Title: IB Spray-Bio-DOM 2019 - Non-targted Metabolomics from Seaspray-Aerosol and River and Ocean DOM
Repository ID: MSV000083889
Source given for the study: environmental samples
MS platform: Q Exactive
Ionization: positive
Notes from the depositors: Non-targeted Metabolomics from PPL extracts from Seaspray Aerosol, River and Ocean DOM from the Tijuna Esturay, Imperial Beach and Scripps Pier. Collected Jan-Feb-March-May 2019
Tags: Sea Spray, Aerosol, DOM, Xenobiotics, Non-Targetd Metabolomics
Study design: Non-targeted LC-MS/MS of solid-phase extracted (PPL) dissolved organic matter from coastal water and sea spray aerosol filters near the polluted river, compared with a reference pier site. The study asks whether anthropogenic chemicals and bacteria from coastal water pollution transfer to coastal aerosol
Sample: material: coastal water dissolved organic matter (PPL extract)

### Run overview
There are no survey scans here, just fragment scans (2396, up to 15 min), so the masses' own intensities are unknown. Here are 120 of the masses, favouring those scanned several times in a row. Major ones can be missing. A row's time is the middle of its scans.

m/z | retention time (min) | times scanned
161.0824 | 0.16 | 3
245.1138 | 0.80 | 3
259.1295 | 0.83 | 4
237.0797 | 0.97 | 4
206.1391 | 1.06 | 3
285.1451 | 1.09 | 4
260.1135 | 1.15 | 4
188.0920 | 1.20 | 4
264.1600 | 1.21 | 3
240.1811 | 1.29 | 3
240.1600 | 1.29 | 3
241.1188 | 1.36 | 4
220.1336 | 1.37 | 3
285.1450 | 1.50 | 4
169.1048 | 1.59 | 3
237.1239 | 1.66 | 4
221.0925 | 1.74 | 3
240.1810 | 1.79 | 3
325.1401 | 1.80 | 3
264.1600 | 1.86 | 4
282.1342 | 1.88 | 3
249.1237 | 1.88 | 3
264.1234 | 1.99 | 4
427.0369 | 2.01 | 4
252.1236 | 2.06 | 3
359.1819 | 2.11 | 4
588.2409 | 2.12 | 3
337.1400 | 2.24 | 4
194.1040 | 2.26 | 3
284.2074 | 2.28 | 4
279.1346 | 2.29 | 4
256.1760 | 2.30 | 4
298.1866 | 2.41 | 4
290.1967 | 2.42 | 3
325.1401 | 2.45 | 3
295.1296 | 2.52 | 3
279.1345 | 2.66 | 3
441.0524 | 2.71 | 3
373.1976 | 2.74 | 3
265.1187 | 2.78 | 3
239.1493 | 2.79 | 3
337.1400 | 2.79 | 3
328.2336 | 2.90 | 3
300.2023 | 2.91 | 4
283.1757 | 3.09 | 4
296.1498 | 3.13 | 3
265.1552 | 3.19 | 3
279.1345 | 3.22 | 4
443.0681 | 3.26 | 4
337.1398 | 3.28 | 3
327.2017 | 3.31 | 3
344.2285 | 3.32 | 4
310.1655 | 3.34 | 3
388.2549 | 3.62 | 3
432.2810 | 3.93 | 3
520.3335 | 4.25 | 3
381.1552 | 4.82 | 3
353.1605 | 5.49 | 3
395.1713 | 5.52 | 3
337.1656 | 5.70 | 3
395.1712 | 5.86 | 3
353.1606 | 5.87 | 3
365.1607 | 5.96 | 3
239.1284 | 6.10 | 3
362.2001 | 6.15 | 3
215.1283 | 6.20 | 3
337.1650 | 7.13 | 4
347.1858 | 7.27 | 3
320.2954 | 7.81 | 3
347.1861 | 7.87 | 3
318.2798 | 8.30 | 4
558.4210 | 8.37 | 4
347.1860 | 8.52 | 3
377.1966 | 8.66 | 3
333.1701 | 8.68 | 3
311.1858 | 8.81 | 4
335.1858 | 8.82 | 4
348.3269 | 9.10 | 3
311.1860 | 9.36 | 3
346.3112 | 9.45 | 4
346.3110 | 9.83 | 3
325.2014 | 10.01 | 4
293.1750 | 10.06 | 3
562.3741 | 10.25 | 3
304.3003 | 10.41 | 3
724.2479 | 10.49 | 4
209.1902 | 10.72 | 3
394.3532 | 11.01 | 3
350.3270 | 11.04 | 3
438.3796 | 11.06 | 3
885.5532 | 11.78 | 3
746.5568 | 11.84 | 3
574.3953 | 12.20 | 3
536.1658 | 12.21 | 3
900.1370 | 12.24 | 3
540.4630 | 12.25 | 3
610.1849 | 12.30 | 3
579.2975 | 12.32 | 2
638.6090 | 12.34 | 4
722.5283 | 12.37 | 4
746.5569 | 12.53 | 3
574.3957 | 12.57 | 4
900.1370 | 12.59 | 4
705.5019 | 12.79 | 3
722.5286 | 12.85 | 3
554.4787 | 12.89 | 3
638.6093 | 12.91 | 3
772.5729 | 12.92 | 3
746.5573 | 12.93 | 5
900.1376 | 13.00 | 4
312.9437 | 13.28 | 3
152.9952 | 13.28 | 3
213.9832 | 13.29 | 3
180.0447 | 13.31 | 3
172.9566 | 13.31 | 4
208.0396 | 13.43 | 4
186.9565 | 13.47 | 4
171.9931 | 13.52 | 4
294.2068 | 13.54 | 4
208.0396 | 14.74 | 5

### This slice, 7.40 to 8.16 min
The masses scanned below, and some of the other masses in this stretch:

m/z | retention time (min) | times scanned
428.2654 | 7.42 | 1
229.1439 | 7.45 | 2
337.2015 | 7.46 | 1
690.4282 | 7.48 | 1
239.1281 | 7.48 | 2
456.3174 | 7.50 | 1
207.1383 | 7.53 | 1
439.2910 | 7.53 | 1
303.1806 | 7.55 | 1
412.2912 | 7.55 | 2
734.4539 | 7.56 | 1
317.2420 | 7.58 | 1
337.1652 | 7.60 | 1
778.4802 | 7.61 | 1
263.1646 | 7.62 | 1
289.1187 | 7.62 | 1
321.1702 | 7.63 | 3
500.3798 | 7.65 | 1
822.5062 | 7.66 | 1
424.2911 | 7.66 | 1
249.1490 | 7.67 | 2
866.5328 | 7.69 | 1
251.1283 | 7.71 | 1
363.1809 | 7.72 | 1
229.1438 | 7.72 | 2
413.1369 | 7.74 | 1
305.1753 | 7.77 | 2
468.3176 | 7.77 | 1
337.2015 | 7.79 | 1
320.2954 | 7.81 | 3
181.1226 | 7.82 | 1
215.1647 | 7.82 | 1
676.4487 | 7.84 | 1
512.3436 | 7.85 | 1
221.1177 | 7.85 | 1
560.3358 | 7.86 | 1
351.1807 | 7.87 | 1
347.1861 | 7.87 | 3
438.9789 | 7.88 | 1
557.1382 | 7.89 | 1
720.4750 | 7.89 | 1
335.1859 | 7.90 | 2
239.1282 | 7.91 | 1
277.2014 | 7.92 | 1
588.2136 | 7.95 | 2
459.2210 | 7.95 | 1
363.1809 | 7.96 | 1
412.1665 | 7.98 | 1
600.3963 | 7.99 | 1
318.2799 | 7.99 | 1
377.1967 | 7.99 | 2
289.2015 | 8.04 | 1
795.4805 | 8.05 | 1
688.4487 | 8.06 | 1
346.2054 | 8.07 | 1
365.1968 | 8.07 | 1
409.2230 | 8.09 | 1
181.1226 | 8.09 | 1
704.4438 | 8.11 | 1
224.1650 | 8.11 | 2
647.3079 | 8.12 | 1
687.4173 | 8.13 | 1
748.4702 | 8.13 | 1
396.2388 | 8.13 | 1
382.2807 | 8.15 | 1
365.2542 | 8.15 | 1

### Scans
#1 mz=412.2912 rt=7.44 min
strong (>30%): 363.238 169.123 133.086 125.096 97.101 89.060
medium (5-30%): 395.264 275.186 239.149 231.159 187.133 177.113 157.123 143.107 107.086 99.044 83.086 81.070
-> Likely formula C19H38O8 ([M+NH4]+, ion C19H42NO8+).
Peaks:
81.070 = C6H9+
83.086 = C6H11+
89.060 = C4H9O2+
97.101 = C7H13+
99.044 = C5H7O2+
107.086 = C8H11+
125.096 = C8H13O+
133.086 = C6H13O3+
143.107 = C8H15O2+
157.123 = C9H17O2+
169.123 = C10H17O2+
177.113 = C8H17O4+
187.133 = C10H19O3+
239.149 = C10H23O6+
363.238 = C18H35O7+
395.264 = C19H39O8+ loss of NH3

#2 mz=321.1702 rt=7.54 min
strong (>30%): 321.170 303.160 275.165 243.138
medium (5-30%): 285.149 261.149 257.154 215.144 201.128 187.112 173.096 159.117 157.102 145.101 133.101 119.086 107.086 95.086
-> Likely formula C18H24O5 ([M+H]+, ion C18H25O5+).
Peaks:
95.086 = C7H11+
107.086 = C8H11+
119.086 = C9H11+
133.101 = C10H13+
145.101 = C11H13+
157.102 = C12H13+
159.117 = C12H15+
173.096 = C12H13O+
187.112 = C13H15O+
201.128 = C14H17O+
215.144 = C15H19O+
243.138 = C16H19O2+ loss of C2H6O3
257.154 = C17H21O2+ loss of CH2O2 + H2O
261.149 = C16H21O3+ loss of C2H4O2
275.165 = C17H23O3+ loss of CH2O2
285.149 = C18H21O3+ loss of 2 H2O
303.160 = C18H23O4+ loss of H2O
321.170 = C18H25O5+ (precursor)

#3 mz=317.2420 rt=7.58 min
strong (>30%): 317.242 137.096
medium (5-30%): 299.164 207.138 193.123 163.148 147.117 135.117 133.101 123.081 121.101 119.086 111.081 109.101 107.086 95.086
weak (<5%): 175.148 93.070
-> Low-mass fragments fit 111.081 C7H11O+, 109.101 C8H13+, 107.086 C8H11+, 95.086 C7H11+, 93.070 C7H9+.

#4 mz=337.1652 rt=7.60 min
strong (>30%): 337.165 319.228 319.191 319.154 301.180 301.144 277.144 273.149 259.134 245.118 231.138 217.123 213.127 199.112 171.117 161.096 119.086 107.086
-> Composition C18H25O6+; not identified further.
Peaks:
107.086 = C8H11+
119.086 = C9H11+
161.096 = C11H13O+
171.117 = C13H15+
199.112 = C14H15O+
213.127 = C15H17O+
217.123 = C14H17O2+
231.138 = C15H19O2+
245.118 = C15H17O3+ loss of C3H8O3
259.134 = C16H19O3+ loss of C2H6O3
273.149 = C17H21O3+ loss of CH2O2 + H2O
277.144 = C16H21O4+ loss of C2H4O2
301.144 = C18H21O4+ loss of 2 H2O
319.154 = C18H23O5+ loss of H2O
337.165 = C18H25O6+ (precursor)

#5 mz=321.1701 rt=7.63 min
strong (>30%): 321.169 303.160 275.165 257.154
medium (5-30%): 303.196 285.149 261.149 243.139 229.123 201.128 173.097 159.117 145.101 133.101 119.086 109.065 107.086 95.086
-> Likely formula C18H24O5 ([M+H]+, ion C18H25O5+).
Peaks:
95.086 = C7H11+
107.086 = C8H11+
109.065 = C7H9O+
119.086 = C9H11+
133.101 = C10H13+
145.101 = C11H13+
159.117 = C12H15+
173.097 = C12H13O+
201.128 = C14H17O+
229.123 = C15H17O2+ loss of C3H8O3
243.139 = C16H19O2+ loss of C2H6O3
257.154 = C17H21O2+ loss of CH2O2 + H2O
261.149 = C16H21O3+ loss of C2H4O2
275.165 = C17H23O3+ loss of CH2O2
285.149 = C18H21O3+ loss of 2 H2O
303.160 = C18H23O4+ loss of H2O
321.169 = C18H25O5+ (precursor)

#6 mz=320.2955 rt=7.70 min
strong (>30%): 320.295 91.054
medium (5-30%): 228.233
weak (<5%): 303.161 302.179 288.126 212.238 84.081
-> Composition C21H38NO+; not identified further.
Peaks:
91.054 = C7H7+
228.233 = C14H30NO+ loss of C7H8
320.295 = C21H38NO+ (precursor)
Structure candidates for C21H38NO [M]+, most likely first:
benzyl-(2-hydroxydodecyl)-dimethylazanium, CCCCCCCCCCC(O)C[N+](C)(C)Cc1ccccc1 (0.18)
benzyl-(12-hydroxydodecyl)-dimethylazanium, C[N+](C)(CCCCCCCCCCCCO)Cc1ccccc1 (0.12)
benzyl-(11-hydroxydodecyl)-dimethylazanium, CC(O)CCCCCCCCCC[N+](C)(C)Cc1ccccc1 (0.05)
not listed (0.65)

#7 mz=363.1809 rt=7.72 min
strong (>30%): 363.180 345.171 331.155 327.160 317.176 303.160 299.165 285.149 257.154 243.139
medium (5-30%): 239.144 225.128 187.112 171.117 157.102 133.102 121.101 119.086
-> Likely formula C20H26O6 ([M+H]+, ion C20H27O6+).
Peaks:
119.086 = C9H11+
121.101 = C9H13+
133.102 = C10H13+
157.102 = C12H13+
171.117 = C13H15+
187.112 = C13H15O+
225.128 = C16H17O+
239.144 = C17H19O+
243.139 = C16H19O2+
257.154 = C17H21O2+
285.149 = C18H21O3+ loss of C2H6O3
299.165 = C19H23O3+ loss of CH2O2 + H2O
303.160 = C18H23O4+ loss of C2H4O2
317.176 = C19H25O4+ loss of CH2O2
327.160 = C20H23O4+ loss of 2 H2O
331.155 = C19H23O5+ loss of CH4O
345.171 = C20H25O5+ loss of H2O
363.180 = C20H27O6+ (precursor)

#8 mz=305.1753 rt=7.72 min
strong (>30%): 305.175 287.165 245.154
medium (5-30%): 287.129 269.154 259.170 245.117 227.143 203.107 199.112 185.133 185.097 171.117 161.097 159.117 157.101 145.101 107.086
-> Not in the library, but it fragments like parthenolide (C=C1C(=O)OC2C1CCC(C)=CCCC1(C)OC21) offset by +56.0262 = +C3H4O. Likely C18H24O4, observed as [M+H]+. The scaffold is a hypothesis.
Peaks:
107.086 = C8H11+
145.101 = C11H13+
157.101 = C12H13+
159.117 = C12H15+
161.097 = C11H13O+
171.117 = C13H15+
185.097 = C13H13O+
185.133 = C14H17+
199.112 = C14H15O+
203.107 = C13H15O2+
227.143 = C16H19O+ loss of C2H6O3
245.117 = C15H17O3+ loss of C3H8O
245.154 = C16H21O2+ loss of C2H4O2
259.170 = C17H23O2+ loss of CH2O2
269.154 = C18H21O2+ loss of 2 H2O
287.165 = C18H23O3+ loss of H2O
305.175 = C18H25O4+ (precursor)

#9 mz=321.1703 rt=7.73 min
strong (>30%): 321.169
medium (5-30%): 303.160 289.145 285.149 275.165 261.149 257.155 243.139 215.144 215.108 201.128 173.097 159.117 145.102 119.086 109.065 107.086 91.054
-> Likely formula C18H24O5 ([M+H]+, ion C18H25O5+).
Peaks:
91.054 = C7H7+
107.086 = C8H11+
109.065 = C7H9O+
119.086 = C9H11+
145.102 = C11H13+
159.117 = C12H15+
173.097 = C12H13O+
201.128 = C14H17O+
215.108 = C14H15O2+
215.144 = C15H19O+
243.139 = C16H19O2+ loss of C2H6O3
257.155 = C17H21O2+ loss of CH2O2 + H2O
261.149 = C16H21O3+ loss of C2H4O2
275.165 = C17H23O3+ loss of CH2O2
285.149 = C18H21O3+ loss of 2 H2O
289.145 = C17H21O4+ loss of CH4O
303.160 = C18H23O4+ loss of H2O
321.169 = C18H25O5+ (precursor)

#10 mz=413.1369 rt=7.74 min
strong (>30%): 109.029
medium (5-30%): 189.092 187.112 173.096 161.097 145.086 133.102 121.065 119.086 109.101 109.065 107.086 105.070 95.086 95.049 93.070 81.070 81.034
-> Candidate ion formulas, none certain: C19H26O8P+, score 0.70; C20H26ClO7+, score 0.12. Top candidate: [M+H]+ of C19H25O8P. If C19H26O8P+: fragment formulas: 189.092 C12H13O2+, 187.112 C13H15O+, 173.096 C12H13O+, 161.097 C11H13O+, 145.086 C7H13O3+, 133.102 C10H13+, 121.065 C8H9O+, 119.086 C9H11+, 109.101 C8H13+, 109.065 C7H9O+, 109.029 C6H5O2+, 107.086 C8H11+, 105.070 C8H9+, 95.086 C7H11+, 95.049 C6H7O+, 93.070 C7H9+, 81.070 C6H9+, 81.034 C5H5O+.

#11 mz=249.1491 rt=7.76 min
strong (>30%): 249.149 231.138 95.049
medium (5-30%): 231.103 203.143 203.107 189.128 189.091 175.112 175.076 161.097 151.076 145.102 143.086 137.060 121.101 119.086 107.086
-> Composition C15H21O3+; not identified further.
Peaks:
95.049 = C6H7O+
107.086 = C8H11+
119.086 = C9H11+
121.101 = C9H13+
137.060 = C8H9O2+
143.086 = C11H11+
145.102 = C11H13+
151.076 = C9H11O2+ loss of C6H10O
161.097 = C11H13O+ loss of C4H8O2
175.076 = C11H11O2+ loss of C4H10O
175.112 = C12H15O+ loss of C3H6O2
189.091 = C12H13O2+ loss of C3H8O
189.128 = C13H17O+ loss of C2H4O2
203.107 = C13H15O2+ loss of C2H6O
203.143 = C14H19O+ loss of CH2O2
231.138 = C15H19O2+ loss of H2O
249.149 = C15H21O3+ (precursor)

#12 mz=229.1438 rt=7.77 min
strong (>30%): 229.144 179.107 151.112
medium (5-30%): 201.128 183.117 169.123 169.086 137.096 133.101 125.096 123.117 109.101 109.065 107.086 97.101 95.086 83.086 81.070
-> Composition C12H21O4+; not identified further.
Peaks:
81.070 = C6H9+
83.086 = C6H11+
95.086 = C7H11+
97.101 = C7H13+
107.086 = C8H11+
109.065 = C7H9O+
109.101 = C8H13+
123.117 = C9H15+
125.096 = C8H13O+
133.101 = C10H13+
137.096 = C9H13O+ loss of C3H8O3
151.112 = C10H15O+ loss of C2H6O3
169.086 = C9H13O3+ loss of C3H8O
169.123 = C10H17O2+ loss of C2H4O2
179.107 = C11H15O2+
229.144 = C12H21O4+ (precursor)

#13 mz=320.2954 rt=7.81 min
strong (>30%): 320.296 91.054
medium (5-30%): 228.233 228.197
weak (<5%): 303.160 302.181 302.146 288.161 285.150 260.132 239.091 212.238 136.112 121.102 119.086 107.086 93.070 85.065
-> Composition C21H38NO+; not identified further. Class: Benzene and substituted derivatives.
Peaks:
85.065 = C5H9O+
91.054 = C7H7+
228.233 = C14H30NO+ loss of C7H8
320.296 = C21H38NO+ (precursor)
Structure candidates for C21H38NO [M]+, most likely first:
benzyl-(2-hydroxydodecyl)-dimethylazanium, CCCCCCCCCCC(O)C[N+](C)(C)Cc1ccccc1 (0.18)
benzyl-(12-hydroxydodecyl)-dimethylazanium, C[N+](C)(CCCCCCCCCCCCO)Cc1ccccc1 (0.12)
benzyl-(11-hydroxydodecyl)-dimethylazanium, CC(O)CCCCCCCCCC[N+](C)(C)Cc1ccccc1 (0.05)
not listed (0.65)

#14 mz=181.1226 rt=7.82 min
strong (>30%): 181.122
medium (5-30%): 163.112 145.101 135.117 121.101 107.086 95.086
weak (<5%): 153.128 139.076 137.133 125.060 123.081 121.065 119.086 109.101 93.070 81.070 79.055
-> Dihydroactinidiolide, C11H16O2, [M+H]+, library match (level 2). SMILES CC1(C)CCCC2(C)OC(=O)C=C12.
Peaks:
79.055 = C6H7+
81.070 = C6H9+
93.070 = C7H9+ loss of C4H8O2
95.086 = C7H11+ loss of C4H6O2
107.086 = C8H11+ loss of C3H6O2
109.101 = C8H13+ loss of C3H4O2
119.086 = C9H11+ loss of C2H6O2
121.065 = C8H9O+ loss of C3H8O
121.101 = C9H13+ loss of C2H4O2
123.081 = C8H11O+ loss of C3H6O
125.060 = C7H9O2+ loss of C4H8
135.117 = C10H15+ loss of CH2O2
137.133 = C10H17+ loss of CO2
139.076 = C8H11O2+ loss of C3H6
145.101 = C11H13+ loss of 2 H2O
153.128 = C10H17O+ loss of CO
163.112 = C11H15O+ loss of H2O
181.122 = C11H17O2+ (precursor)

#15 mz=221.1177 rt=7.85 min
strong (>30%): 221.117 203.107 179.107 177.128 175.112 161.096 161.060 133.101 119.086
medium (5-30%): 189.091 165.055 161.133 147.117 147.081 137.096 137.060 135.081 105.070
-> Composition C13H17O3+; not identified further.
Peaks:
105.070 = C8H9+
119.086 = C9H11+
133.101 = C10H13+ loss of C3H4O3
135.081 = C9H11O+ loss of C4H6O2
137.060 = C8H9O2+ loss of C5H8O
137.096 = C9H13O+ loss of C4H4O2
147.081 = C10H11O+ loss of C3H6O2
147.117 = C11H15+ loss of C2H2O3
161.060 = C10H9O2+ loss of C3H8O
161.096 = C11H13O+ loss of C2H4O2
165.055 = C9H9O3+ loss of C4H8
175.112 = C12H15O+ loss of CH2O2
177.128 = C12H17O+ loss of CO2
179.107 = C11H15O2+ loss of C2H2O
189.091 = C12H13O2+ loss of CH4O
203.107 = C13H15O2+ loss of H2O
221.117 = C13H17O3+ (precursor)

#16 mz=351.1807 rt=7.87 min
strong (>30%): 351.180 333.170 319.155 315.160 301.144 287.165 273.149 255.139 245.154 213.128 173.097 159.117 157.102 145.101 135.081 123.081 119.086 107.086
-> Likely formula C19H26O6 ([M+H]+, ion C19H27O6+).
Peaks:
107.086 = C8H11+
119.086 = C9H11+
123.081 = C8H11O+
135.081 = C9H11O+
145.101 = C11H13+
157.102 = C12H13+
159.117 = C12H15+
173.097 = C12H13O+
213.128 = C15H17O+
245.154 = C16H21O2+
255.139 = C17H19O2+
273.149 = C17H21O3+ loss of C2H6O3
287.165 = C18H23O3+ loss of CH2O2 + H2O
301.144 = C18H21O4+
315.160 = C19H23O4+ loss of 2 H2O
319.155 = C18H23O5+ loss of CH4O
333.170 = C19H25O5+ loss of H2O
351.180 = C19H27O6+ (precursor)

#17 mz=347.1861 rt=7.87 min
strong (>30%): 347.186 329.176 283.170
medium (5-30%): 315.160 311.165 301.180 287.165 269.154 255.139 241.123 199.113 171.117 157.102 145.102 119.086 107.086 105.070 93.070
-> Composition C20H27O5+; not identified further.
Peaks:
93.070 = C7H9+
105.070 = C8H9+
107.086 = C8H11+
119.086 = C9H11+
145.102 = C11H13+
157.102 = C12H13+
171.117 = C13H15+
199.113 = C14H15O+
241.123 = C16H17O2+
255.139 = C17H19O2+ loss of C3H8O3
269.154 = C18H21O2+ loss of C2H6O3
283.170 = C19H23O2+ loss of CH2O2 + H2O
287.165 = C18H23O3+ loss of C2H4O2
301.180 = C19H25O3+ loss of CH2O2
311.165 = C20H23O3+ loss of 2 H2O
315.160 = C19H23O4+ loss of CH4O
329.176 = C20H25O4+ loss of H2O
347.186 = C20H27O5+ (precursor)

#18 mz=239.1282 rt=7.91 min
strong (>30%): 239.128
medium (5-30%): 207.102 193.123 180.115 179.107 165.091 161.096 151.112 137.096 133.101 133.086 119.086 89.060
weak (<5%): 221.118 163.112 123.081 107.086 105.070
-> Likely formula C13H18O4 ([M+H]+, ion C13H19O4+).
Peaks:
89.060 = C4H9O2+
105.070 = C8H9+
107.086 = C8H11+
119.086 = C9H11+
123.081 = C8H11O+
133.086 = C6H13O3+
133.101 = C10H13+
137.096 = C9H13O+
151.112 = C10H15O+ loss of C3H4O3
161.096 = C11H13O+ loss of C2H6O3
163.112 = C11H15O+ loss of C2H4O3
165.091 = C10H13O2+ loss of C3H6O2
179.107 = C11H15O2+ loss of C2H4O2
180.115 = C11H16O2+•
193.123 = C12H17O2+ loss of CH2O2
207.102 = C12H15O3+ loss of CH4O
221.118 = C13H17O3+ loss of H2O
239.128 = C13H19O4+ (precursor)

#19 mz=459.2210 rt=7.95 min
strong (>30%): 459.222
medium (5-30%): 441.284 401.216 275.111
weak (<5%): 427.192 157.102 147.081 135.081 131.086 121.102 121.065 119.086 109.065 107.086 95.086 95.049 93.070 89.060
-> Tentative composition C20H36NaO10+. This spectrum alone may not be enough to confirm it.
Peaks:
89.060 = C4H9O2+
93.070 = C7H9+
95.049 = C6H7O+
95.086 = C7H11+
107.086 = C8H11+
109.065 = C7H9O+
119.086 = C9H11+
121.065 = C8H9O+
121.102 = C9H13+
131.086 = C10H11+
135.081 = C9H11O+
147.081 = C10H11O+
157.102 = C12H13+
275.111 = C10H20NaO7+
401.216 = C18H34NaO8+ loss of C2H2O2
459.222 = C20H36NaO10+ (precursor)

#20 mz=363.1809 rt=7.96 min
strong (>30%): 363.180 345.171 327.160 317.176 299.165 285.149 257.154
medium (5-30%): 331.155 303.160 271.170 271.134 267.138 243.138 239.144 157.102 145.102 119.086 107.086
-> Likely formula C20H26O6 ([M+H]+, ion C20H27O6+).
Peaks:
107.086 = C8H11+
119.086 = C9H11+
145.102 = C11H13+
157.102 = C12H13+
239.144 = C17H19O+
243.138 = C16H19O2+
257.154 = C17H21O2+
267.138 = C18H19O2+
271.134 = C17H19O3+ loss of C3H8O3
271.170 = C18H23O2+ loss of C2H4O4
285.149 = C18H21O3+ loss of C2H6O3
299.165 = C19H23O3+ loss of CH2O2 + H2O
303.160 = C18H23O4+ loss of C2H4O2
317.176 = C19H25O4+ loss of CH2O2
327.160 = C20H23O4+ loss of 2 H2O
331.155 = C19H23O5+ loss of CH4O
345.171 = C20H25O5+ loss of H2O
363.180 = C20H27O6+ (precursor)

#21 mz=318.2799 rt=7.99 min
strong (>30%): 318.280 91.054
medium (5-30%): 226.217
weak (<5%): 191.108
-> Composition C21H36NO+; not identified further.
Peaks:
91.054 = C7H7+
226.217 = C14H28NO+ loss of C7H8
318.280 = C21H36NO+ (precursor)

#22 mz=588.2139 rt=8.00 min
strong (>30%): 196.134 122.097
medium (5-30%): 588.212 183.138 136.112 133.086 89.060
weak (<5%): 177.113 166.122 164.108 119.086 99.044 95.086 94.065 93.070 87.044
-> Formula only (level 4): ion C22H38NO17+; adduct uncertain.
Peaks:
89.060 = C4H9O2+
94.065 = C6H8N+
122.097 = C8H12N+
133.086 = C6H13O3+
136.112 = C9H14N+
164.108 = C10H14NO+
183.138 = C11H19O2+
196.134 = C11H18NO2+
588.212 = C22H38NO17+ (precursor)

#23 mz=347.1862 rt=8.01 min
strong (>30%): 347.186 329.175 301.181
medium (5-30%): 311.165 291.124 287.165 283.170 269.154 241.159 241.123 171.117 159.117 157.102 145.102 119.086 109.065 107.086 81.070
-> Composition C20H27O5+; not identified further.
Peaks:
81.070 = C6H9+
107.086 = C8H11+
109.065 = C7H9O+
119.086 = C9H11+
145.102 = C11H13+
157.102 = C12H13+
159.117 = C12H15+
171.117 = C13H15+
241.123 = C16H17O2+
241.159 = C17H21O+
269.154 = C18H21O2+ loss of C2H6O3
283.170 = C19H23O2+ loss of CH2O2 + H2O
287.165 = C18H23O3+ loss of C2H4O2
291.124 = C16H19O5+ loss of C4H8
301.181 = C19H25O3+ loss of CH2O2
311.165 = C20H23O3+ loss of 2 H2O
329.175 = C20H25O4+ loss of H2O
347.186 = C20H27O5+ (precursor)

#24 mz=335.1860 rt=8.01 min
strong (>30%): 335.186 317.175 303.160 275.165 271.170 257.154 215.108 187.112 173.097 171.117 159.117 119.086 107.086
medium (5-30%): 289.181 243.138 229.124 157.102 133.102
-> Composition C19H27O5+; not identified further.
Peaks:
107.086 = C8H11+
119.086 = C9H11+
133.102 = C10H13+
157.102 = C12H13+
159.117 = C12H15+
171.117 = C13H15+
173.097 = C12H13O+
187.112 = C13H15O+
215.108 = C14H15O2+
229.124 = C15H17O2+
243.138 = C16H19O2+ loss of C3H8O3
257.154 = C17H21O2+ loss of C2H6O3
271.170 = C18H23O2+ loss of CH2O2 + H2O
275.165 = C17H23O3+ loss of C2H4O2
289.181 = C18H25O3+ loss of CH2O2
303.160 = C18H23O4+ loss of CH4O
317.175 = C19H25O4+ loss of H2O
335.186 = C19H27O5+ (precursor)

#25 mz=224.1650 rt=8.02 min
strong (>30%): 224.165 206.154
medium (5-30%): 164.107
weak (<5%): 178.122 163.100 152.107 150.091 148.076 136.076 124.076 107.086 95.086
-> Likely formula C13H21NO2 ([M+H]+, ion C13H22NO2+).
Peaks:
150.091 = C9H12NO+ loss of C4H10O
152.107 = C9H14NO+ loss of C4H8O
164.107 = C10H14NO+ loss of C3H8O
178.122 = C11H16NO+ loss of C2H6O
206.154 = C13H20NO+ loss of H2O
224.165 = C13H22NO2+ (precursor)

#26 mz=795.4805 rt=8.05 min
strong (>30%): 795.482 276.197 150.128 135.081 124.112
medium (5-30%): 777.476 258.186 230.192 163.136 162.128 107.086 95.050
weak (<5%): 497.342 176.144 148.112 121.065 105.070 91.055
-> Low-mass fragments fit 162.128 C11H16N+, 150.128 C10H16N+, 148.112 C10H14N+, 135.081 C9H11O+, 124.112 C8H14N+, 107.086 C8H11+, 95.050 C6H7O+.

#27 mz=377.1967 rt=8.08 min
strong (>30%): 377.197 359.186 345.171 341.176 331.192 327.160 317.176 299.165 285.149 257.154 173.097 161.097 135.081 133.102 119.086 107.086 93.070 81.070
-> Composition C21H29O6+; not identified further. Class: Prenol lipids.
Peaks:
81.070 = C6H9+
93.070 = C7H9+
107.086 = C8H11+
119.086 = C9H11+
133.102 = C10H13+
135.081 = C9H11O+
161.097 = C11H13O+
173.097 = C12H13O+
257.154 = C17H21O2+
285.149 = C18H21O3+ loss of C3H8O3
299.165 = C19H23O3+ loss of C2H6O3
317.176 = C19H25O4+ loss of C2H4O2
327.160 = C20H23O4+
331.192 = C20H27O4+ loss of CH2O2
341.176 = C21H25O4+ loss of 2 H2O
345.171 = C20H25O5+ loss of CH4O
359.186 = C21H27O5+ loss of H2O
377.197 = C21H29O6+ (precursor)

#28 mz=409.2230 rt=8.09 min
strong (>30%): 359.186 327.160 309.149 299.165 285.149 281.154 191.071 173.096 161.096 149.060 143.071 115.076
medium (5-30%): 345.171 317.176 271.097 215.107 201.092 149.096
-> Likely formula C22H32O7 ([M+H]+, ion C22H33O7+).
Peaks:
115.076 = C6H11O2+
143.071 = C7H11O3+
149.060 = C9H9O2+
149.096 = C10H13O+
161.096 = C11H13O+
173.096 = C12H13O+
191.071 = C11H11O3+
201.092 = C13H13O2+
215.107 = C14H15O2+
281.154 = C19H21O2+
299.165 = C19H23O3+
309.149 = C20H21O3+
317.176 = C19H25O4+ loss of C3H8O3
327.160 = C20H23O4+
345.171 = C20H25O5+
359.186 = C21H27O5+

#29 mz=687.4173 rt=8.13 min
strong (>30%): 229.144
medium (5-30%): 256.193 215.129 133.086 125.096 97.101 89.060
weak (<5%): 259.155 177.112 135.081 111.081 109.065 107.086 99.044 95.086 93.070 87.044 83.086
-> Tentative composition C32H63O15+.
Peaks:
89.060 = C4H9O2+
97.101 = C7H13+
107.086 = C8H11+
125.096 = C8H13O+
133.086 = C6H13O3+
215.129 = C11H19O4+
229.144 = C12H21O4+

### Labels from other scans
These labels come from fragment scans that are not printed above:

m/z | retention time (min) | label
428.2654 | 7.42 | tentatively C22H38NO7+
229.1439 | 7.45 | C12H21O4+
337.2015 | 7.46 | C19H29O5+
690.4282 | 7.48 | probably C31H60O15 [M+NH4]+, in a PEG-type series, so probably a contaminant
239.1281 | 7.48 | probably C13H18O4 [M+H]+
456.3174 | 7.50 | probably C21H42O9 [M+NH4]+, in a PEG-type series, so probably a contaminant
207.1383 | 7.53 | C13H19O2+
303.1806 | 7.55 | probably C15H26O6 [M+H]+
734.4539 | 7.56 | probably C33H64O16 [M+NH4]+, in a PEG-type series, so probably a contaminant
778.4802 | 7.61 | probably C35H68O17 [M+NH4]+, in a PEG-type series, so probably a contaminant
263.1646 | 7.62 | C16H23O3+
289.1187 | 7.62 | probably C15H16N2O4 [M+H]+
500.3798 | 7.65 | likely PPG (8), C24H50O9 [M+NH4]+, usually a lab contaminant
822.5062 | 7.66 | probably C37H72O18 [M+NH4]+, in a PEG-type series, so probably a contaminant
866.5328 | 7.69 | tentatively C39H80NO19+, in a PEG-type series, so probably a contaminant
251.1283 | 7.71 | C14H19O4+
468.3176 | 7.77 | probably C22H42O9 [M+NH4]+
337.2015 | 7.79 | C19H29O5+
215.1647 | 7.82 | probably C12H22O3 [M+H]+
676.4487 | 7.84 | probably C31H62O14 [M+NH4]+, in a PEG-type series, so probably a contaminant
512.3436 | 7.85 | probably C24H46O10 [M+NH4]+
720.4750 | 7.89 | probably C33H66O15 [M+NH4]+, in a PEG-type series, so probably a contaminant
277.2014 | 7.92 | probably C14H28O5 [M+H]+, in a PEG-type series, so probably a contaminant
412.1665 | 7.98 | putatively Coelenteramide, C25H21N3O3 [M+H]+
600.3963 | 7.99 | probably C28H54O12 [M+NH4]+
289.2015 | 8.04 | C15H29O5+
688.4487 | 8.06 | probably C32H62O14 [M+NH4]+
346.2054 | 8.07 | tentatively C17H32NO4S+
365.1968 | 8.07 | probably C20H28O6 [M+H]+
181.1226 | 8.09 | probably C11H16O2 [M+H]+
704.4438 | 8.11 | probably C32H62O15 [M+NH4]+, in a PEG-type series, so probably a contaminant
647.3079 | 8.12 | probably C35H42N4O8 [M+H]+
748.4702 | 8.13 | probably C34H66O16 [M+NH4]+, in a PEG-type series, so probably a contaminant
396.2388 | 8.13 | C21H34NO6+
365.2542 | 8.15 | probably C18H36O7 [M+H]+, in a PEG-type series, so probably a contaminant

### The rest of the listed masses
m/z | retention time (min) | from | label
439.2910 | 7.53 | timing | probably [M+H]+ of the molecule that gives 456.3174 (C21H42O9), in a PEG-type series, so probably a contaminant
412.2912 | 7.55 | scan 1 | probably C19H38O8 [M+NH4]+, in a PEG-type series, so probably a contaminant
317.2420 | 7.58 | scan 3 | unlabelled
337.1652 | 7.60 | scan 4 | C18H25O6+
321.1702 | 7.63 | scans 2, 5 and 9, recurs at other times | probably C18H24O5 [M+H]+ (perhaps background, or a peak's tail)
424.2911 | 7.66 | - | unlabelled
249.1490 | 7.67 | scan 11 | C15H21O3+
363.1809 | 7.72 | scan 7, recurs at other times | probably C20H26O6 [M+H]+ (perhaps background, or a peak's tail)
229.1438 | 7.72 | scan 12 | C12H21O4+
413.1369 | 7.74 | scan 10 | unlabelled
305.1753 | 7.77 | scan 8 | probably C18H24O4 [M+H]+
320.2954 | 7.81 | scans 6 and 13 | C21H38NO+
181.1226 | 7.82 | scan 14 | putatively Dihydroactinidiolide, C11H16O2 [M+H]+
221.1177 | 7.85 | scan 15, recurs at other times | C13H17O3+ (perhaps background, or a peak's tail)
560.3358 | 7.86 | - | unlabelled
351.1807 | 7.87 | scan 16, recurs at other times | probably C19H26O6 [M+H]+ (perhaps background, or a peak's tail)
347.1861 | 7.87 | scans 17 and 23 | C20H27O5+
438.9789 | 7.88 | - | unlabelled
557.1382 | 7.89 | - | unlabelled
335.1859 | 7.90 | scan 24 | C19H27O5+
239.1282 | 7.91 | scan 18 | probably C13H18O4 [M+H]+
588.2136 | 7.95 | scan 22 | C22H38NO17+
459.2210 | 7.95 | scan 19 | tentatively C20H36NaO10+
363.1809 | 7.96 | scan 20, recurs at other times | probably C20H26O6 [M+H]+ (perhaps background, or a peak's tail)
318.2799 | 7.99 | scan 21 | C21H36NO+
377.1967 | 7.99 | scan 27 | C21H29O6+
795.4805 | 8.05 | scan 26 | unlabelled
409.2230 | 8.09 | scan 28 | probably C22H32O7 [M+H]+
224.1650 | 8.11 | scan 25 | probably C13H21NO2 [M+H]+
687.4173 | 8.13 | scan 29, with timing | probably [M+H]+ of the molecule that gives 704.4438 (C32H62O15), in a PEG-type series, so probably a contaminant
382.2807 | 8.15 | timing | probably [M+NH4]+ of the molecule that gives 365.2542 (C18H36O7), in a PEG-type series, so probably a contaminant

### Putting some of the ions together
- At 7.50 min, 2 masses probably come from one molecule, C21H42O9, in a PEG-type series, so probably a contaminant: 456.3174 [M+NH4]+ and 439.2910 [M+H]+.
- At 8.11 min, 2 masses probably come from one molecule, C32H62O15, in a PEG-type series, so probably a contaminant: 704.4438 [M+NH4]+ and 687.4173 [M+H]+.
- At 8.15 min, 2 masses probably come from one molecule, C18H36O7, in a PEG-type series, so probably a contaminant: 365.2542 [M+H]+ and 382.2807 [M+NH4]+.